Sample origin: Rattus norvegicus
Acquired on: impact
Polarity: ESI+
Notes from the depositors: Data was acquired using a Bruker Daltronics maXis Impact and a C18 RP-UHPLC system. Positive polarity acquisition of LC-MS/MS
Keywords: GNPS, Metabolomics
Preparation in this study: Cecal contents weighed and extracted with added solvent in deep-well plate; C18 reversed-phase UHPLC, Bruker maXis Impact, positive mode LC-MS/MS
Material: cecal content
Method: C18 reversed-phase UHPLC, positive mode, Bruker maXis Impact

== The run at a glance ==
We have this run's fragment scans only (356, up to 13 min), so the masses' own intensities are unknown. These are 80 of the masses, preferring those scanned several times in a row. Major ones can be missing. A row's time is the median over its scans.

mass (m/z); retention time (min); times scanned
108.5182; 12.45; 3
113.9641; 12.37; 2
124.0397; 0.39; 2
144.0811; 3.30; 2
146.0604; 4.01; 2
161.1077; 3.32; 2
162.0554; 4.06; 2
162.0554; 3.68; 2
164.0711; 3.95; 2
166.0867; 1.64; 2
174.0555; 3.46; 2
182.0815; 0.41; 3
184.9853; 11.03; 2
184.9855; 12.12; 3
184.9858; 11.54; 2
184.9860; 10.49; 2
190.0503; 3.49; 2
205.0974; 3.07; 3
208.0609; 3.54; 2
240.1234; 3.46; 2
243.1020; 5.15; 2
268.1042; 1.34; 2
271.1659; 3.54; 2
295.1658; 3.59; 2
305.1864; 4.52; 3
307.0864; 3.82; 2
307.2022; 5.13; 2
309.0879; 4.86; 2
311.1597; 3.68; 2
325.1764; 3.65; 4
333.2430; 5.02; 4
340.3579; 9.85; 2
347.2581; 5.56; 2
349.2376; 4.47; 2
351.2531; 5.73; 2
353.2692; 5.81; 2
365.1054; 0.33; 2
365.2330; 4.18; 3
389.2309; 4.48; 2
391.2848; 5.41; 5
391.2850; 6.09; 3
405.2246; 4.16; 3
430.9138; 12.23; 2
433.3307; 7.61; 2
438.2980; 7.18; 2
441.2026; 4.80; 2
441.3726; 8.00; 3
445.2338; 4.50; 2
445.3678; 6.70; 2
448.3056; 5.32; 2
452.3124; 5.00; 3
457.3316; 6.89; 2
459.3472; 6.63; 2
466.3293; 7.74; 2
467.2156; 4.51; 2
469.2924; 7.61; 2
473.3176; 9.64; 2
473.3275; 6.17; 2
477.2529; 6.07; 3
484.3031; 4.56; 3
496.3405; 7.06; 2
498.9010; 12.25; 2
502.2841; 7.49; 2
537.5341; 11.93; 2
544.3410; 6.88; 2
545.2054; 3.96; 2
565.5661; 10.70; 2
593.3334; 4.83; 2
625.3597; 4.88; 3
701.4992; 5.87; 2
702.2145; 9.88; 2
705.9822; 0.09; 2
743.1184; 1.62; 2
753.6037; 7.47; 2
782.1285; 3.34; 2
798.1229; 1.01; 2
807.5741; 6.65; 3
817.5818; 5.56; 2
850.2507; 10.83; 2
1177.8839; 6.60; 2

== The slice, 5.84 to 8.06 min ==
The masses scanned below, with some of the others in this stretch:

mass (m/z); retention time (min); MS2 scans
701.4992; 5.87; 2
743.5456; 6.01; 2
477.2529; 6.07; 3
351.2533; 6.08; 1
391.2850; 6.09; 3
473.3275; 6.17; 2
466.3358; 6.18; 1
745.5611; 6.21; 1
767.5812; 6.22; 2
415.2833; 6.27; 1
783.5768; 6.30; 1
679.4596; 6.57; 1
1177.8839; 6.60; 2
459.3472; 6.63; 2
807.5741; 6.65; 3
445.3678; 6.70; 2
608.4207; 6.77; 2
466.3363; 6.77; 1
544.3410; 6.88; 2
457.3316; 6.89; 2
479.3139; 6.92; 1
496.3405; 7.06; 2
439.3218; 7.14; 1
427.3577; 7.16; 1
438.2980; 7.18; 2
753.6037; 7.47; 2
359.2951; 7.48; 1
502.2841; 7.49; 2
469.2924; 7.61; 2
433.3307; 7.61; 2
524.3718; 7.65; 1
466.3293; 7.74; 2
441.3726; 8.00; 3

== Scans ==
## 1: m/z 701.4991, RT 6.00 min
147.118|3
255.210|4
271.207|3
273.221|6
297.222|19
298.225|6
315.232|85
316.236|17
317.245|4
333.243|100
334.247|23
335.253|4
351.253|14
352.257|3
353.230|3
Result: Peaks explained: 351.253 C21H35O4+, 333.243 C21H33O3+, 315.232 C21H31O2+, 297.222 C21H29O+, 273.221 C19H29O+. Tentative composition C42H69O8+. Confidence 0.78. Class: Steroids and steroid derivatives.

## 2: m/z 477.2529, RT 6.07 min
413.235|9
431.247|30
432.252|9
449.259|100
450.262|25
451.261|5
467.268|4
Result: Mass differences fit CO to 449.259, CH2O2 to 431.247. Tentative formulas, best first: C25H38N2O5P+, score 0.23; C24H37N4O4S+, score 0.19.

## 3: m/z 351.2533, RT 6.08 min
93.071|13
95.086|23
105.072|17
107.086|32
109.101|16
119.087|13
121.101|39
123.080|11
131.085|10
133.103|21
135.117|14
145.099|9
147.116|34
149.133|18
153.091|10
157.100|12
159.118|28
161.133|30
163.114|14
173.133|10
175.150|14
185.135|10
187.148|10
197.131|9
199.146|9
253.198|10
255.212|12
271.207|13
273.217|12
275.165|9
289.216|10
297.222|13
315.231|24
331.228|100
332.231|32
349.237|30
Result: Mass differences fit 2 H2O to 315.231, 3 H2O to 297.222. Assigned ions: 147.116 C11H15+, 121.101 C9H13+, 107.086 C8H11+. C21H35O4+; most likely C21H34O4 as [M+H]+. No structure assigned. Confidence 0.95.
Ranked candidates for C21H34O4 [M+H]+: Tetrahydrocorticosterone, CC12CC(O)C3C(CCC4CC(O)CCC43C)C1CCC2C(=O)CO 0.35 | CC12CCC(O)CC1CCC1C2CCC2(C)C1CCC2(O)CC(=O)O 0.11 | Tetrahydrodeoxycortisol, CC12CCC(O)CC1CCC1C2CCC2(C)C1CCC2(O)C(=O)CO 0.10 | Pregnanetriolone, CC(O)C1(O)CCC2C3CCC4CC(O)CCC4(C)C3C(=O)CC21C 0.05 | 3,16,17-trihydroxy-17-acetyl-androstane, CC(=O)C1(O)C(O)CC2C3CCC4CC(O)CCC4(C)C3CCC21C 0.03 | not listed 0.36

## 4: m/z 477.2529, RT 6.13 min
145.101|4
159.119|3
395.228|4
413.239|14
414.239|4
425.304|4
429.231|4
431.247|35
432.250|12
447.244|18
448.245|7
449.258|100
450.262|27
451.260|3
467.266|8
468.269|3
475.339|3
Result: Mass differences fit CO to 449.258, CH2O2 to 431.247. Tentative formulas, best first: C24H37N4O4S+, score 0.16.

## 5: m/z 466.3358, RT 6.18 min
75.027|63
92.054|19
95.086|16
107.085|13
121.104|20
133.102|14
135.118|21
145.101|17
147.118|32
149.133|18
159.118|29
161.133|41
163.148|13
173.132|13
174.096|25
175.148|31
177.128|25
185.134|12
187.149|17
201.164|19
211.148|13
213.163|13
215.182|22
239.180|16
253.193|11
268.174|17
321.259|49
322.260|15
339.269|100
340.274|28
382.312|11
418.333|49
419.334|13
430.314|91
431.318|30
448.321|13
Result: Mass differences fit 2 H2O to 430.314, CH4S to 418.333. [M+H]+ of C27H47NO3S; a weak lead is CSCCNC(=O)CCC(C)C1CCC2C3CCC4CC(O)CCC4(C)C3CC(O)C12C or something close to it. Confidence 0.52. Class: Steroids and steroid derivatives.
Ranked candidates for C27H47NO3S [M+H]+: CSCCNC(=O)CCC(C)C1CCC2C3CCC4CC(O)CCC4(C)C3CC(O)C12C 0.33 | CSCCNC(=O)CCC(C)C1CCC2C3C(O)CC4CC(O)CCC4(C)C3CCC12C 0.06 | not listed 0.61

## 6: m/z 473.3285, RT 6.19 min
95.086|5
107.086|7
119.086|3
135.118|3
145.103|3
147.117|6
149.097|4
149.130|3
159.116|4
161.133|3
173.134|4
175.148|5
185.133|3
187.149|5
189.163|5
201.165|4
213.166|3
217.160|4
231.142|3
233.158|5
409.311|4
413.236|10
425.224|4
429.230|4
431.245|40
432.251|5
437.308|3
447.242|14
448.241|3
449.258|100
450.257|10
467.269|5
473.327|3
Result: Fragments with one fitting formula: 147.117 C11H15+, 107.086 C8H11+.

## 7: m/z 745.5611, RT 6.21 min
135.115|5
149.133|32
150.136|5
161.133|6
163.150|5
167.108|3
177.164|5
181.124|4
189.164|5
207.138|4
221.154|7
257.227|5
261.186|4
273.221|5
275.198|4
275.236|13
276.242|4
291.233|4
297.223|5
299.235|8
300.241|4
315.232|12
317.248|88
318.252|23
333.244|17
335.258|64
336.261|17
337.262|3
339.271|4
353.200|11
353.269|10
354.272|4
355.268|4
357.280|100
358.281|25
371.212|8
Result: Fragments with one fitting formula: 161.133 C12H17+, 149.133 C11H17+.

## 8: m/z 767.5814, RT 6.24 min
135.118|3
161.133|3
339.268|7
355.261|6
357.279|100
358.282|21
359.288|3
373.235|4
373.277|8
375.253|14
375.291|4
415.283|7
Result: Fragments: 415.283 C26H39O4+, 375.253 C23H35O4+, 357.279 C24H37O2+. C48H79O7+; most likely C48H78O7 as [M+H]+. No structure assigned. Confidence 0.88. Class: Steroids and steroid derivatives.
Ranked candidates for C48H78O7 [M+H]+: CC(CCC(=O)OC1CCC2(C)C(C1)CC(O)C1C2CCC2(C)C(C(C)CCC(=O)O)CCC12)C1CCC2C3C(O)CC4CC(O)CCC4(C)C3CCC12C 0.12 | CC(CCC(=O)OC1CCC2(C)C(CCC3C2CC(O)C2(C)C(C(C)CCC(=O)O)CCC32)C1)C1CCC2C3CCC4CC(O)CCC4(C)C3CC(O)C12C 0.08 | CC(CCC(=O)O)C1CCC2C3C(O)CC4CC(OC(=O)CCC(C)C5CCC6C7CCC8CC(O)CCC8(C)C7CC(O)C56C)CCC4(C)C3CCC12C 0.03 | CC(CCC(=O)OC1CCC2(C)C(C1)CC(O)C1C2CCC2(C)C(C(C)CCC(=O)O)CCC12)C1CCC2C3CC(O)C4CC(O)CCC4(C)C3CCC12C 0.03 | CC(CCC(=O)OC1CC2CC(O)CCC2(C)C2CCC3(C)C(C(C)CCC(=O)O)CCC3C12)C1CCC2C3C(O)CC4CC(O)CCC4(C)C3CCC12C 0.03 | not listed 0.71

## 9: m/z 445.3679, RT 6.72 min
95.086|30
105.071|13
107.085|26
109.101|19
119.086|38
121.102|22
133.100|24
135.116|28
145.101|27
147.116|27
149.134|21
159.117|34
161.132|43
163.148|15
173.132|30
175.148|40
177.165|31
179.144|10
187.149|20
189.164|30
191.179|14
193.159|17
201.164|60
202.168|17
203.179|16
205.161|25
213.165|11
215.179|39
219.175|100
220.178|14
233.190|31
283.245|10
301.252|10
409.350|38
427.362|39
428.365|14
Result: Assigned product ions: 219.175 C15H23O+, 201.164 C15H21+. C29H49O3+; most likely C29H48O3 as [M+H]+. No structure assigned. Confidence 0.72.

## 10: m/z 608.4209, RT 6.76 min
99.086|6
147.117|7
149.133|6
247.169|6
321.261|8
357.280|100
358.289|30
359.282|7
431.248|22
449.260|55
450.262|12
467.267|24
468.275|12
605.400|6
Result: Fragments with one fitting formula: 149.133 C11H17+, 147.117 C11H15+.

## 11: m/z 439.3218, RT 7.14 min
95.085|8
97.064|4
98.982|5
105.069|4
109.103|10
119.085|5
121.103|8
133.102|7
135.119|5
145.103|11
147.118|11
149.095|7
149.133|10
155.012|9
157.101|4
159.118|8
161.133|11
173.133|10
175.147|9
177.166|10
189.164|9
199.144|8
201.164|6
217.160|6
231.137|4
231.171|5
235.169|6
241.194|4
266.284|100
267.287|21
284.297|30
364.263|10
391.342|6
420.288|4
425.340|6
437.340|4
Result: Tentative composition C29H43O3+. This ion alone may not settle the call.

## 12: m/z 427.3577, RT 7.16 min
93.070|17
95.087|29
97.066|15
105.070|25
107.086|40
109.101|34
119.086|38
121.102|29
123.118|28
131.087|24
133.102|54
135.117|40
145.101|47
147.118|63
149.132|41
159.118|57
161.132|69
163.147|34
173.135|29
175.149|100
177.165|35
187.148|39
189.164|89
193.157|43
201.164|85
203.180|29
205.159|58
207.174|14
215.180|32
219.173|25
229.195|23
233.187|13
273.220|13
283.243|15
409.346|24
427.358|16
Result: Composition C29H47O2+; not identified further. Confidence 1.00.

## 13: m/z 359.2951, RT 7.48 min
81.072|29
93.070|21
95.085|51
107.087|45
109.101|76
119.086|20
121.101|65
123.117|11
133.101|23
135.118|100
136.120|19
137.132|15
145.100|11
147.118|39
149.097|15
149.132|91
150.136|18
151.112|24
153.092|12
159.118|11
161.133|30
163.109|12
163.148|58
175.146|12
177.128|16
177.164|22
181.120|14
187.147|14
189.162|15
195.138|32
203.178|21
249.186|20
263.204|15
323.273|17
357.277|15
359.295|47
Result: Tentatively Lithocholic acid, CC(CCC(=O)O)C1CCC2C3CCC4CC(O)CCC4(C)C3CCC12C (C24H40O3, [M+H-H2O]+). Confidence 0.59. Class: Steroids and steroid derivatives.
Ranked candidates for C24H40O3 [M+H-H2O]+: Lithocholic acid, CC(CCC(=O)O)C1CCC2C3CCC4CC(O)CCC4(C)C3CCC12C 0.59 | CC(CCC(=O)O)C1CCC2C3CCC4CCCC(O)C4(C)C3CCC12C 0.04 | 7alpha-Hydroxy-5beta-cholan-24-oic Acid, CC(CCC(=O)O)C1CCC2C3C(O)CC4CCCCC4(C)C3CCC12C 0.03 | not listed 0.34

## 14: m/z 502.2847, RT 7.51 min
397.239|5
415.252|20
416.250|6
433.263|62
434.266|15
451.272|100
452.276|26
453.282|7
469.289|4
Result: Tentative formulas, best first: C25H44NO7S+, score 0.31.

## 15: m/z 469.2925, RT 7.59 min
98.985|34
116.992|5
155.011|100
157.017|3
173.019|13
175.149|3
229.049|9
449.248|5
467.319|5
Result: A weak lead: LPG O-16:1, C22H45O8P, [M+H]+. Confidence 0.69.

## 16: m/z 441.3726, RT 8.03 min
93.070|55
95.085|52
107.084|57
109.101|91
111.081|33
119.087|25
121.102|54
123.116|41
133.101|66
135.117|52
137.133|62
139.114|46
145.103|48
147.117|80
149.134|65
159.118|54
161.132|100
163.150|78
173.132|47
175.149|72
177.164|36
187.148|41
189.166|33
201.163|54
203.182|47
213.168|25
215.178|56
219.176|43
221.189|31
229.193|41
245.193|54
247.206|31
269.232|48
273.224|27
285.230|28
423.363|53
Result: Mass differences fit H2O to 423.363. Fragments: 147.117 C11H15+, 109.101 C8H13+. Composition C30H49O2+; not identified further.

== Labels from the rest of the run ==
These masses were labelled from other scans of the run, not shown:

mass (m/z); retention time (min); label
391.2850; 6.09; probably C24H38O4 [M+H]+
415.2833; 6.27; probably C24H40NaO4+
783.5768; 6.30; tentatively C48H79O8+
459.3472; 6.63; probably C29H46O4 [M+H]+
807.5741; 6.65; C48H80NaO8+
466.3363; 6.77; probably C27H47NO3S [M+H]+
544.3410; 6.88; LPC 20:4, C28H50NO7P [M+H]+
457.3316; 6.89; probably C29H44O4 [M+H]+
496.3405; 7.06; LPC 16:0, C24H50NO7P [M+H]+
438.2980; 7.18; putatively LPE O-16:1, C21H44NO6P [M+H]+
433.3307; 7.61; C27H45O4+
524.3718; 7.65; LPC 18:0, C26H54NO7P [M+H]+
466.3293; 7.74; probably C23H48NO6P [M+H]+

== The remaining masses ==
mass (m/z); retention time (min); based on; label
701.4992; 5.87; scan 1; tentatively C42H69O8+
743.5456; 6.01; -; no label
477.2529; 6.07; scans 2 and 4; no label
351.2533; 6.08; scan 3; probably C21H34O4 [M+H]+
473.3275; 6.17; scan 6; no label
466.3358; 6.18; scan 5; tentatively CSCCNC(=O)CCC(C)C1CCC2C3CCC4CC(O)CCC4(C)C3CC(O)C12C or an isomer, C27H47NO3S [M+H]+
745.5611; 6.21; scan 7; no label
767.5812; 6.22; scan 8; probably C48H78O7 [M+H]+
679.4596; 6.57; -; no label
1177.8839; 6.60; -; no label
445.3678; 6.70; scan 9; probably C29H48O3 [M+H]+
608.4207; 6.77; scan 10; no label
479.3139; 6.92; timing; probably [M+Na]+ of the molecule that gives 457.3316 (C29H44O4)
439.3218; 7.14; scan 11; tentatively C29H43O3+
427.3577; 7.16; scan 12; C29H47O2+
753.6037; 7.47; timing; probably [2M+H]+ of the molecule that gives 359.2951 (tentatively Lithocholic acid)
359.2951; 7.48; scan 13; tentatively Lithocholic acid, C24H40O3 [M+H-H2O]+
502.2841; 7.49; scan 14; no label
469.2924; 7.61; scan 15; tentatively LPG O-16:1, C22H45O8P [M+H]+
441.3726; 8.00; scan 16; probably C30H49O2+

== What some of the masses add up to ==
- At 6.89 min, 2 masses probably come from one molecule, C29H44O4: 457.3316 [M+H]+ and 479.3139 [M+Na]+.
- At 7.48 min, 2 masses probably come from one molecule, tentatively Lithocholic acid (C24H40O3): 359.2951 [M+H-H2O]+ and 753.6037 [2M+H]+.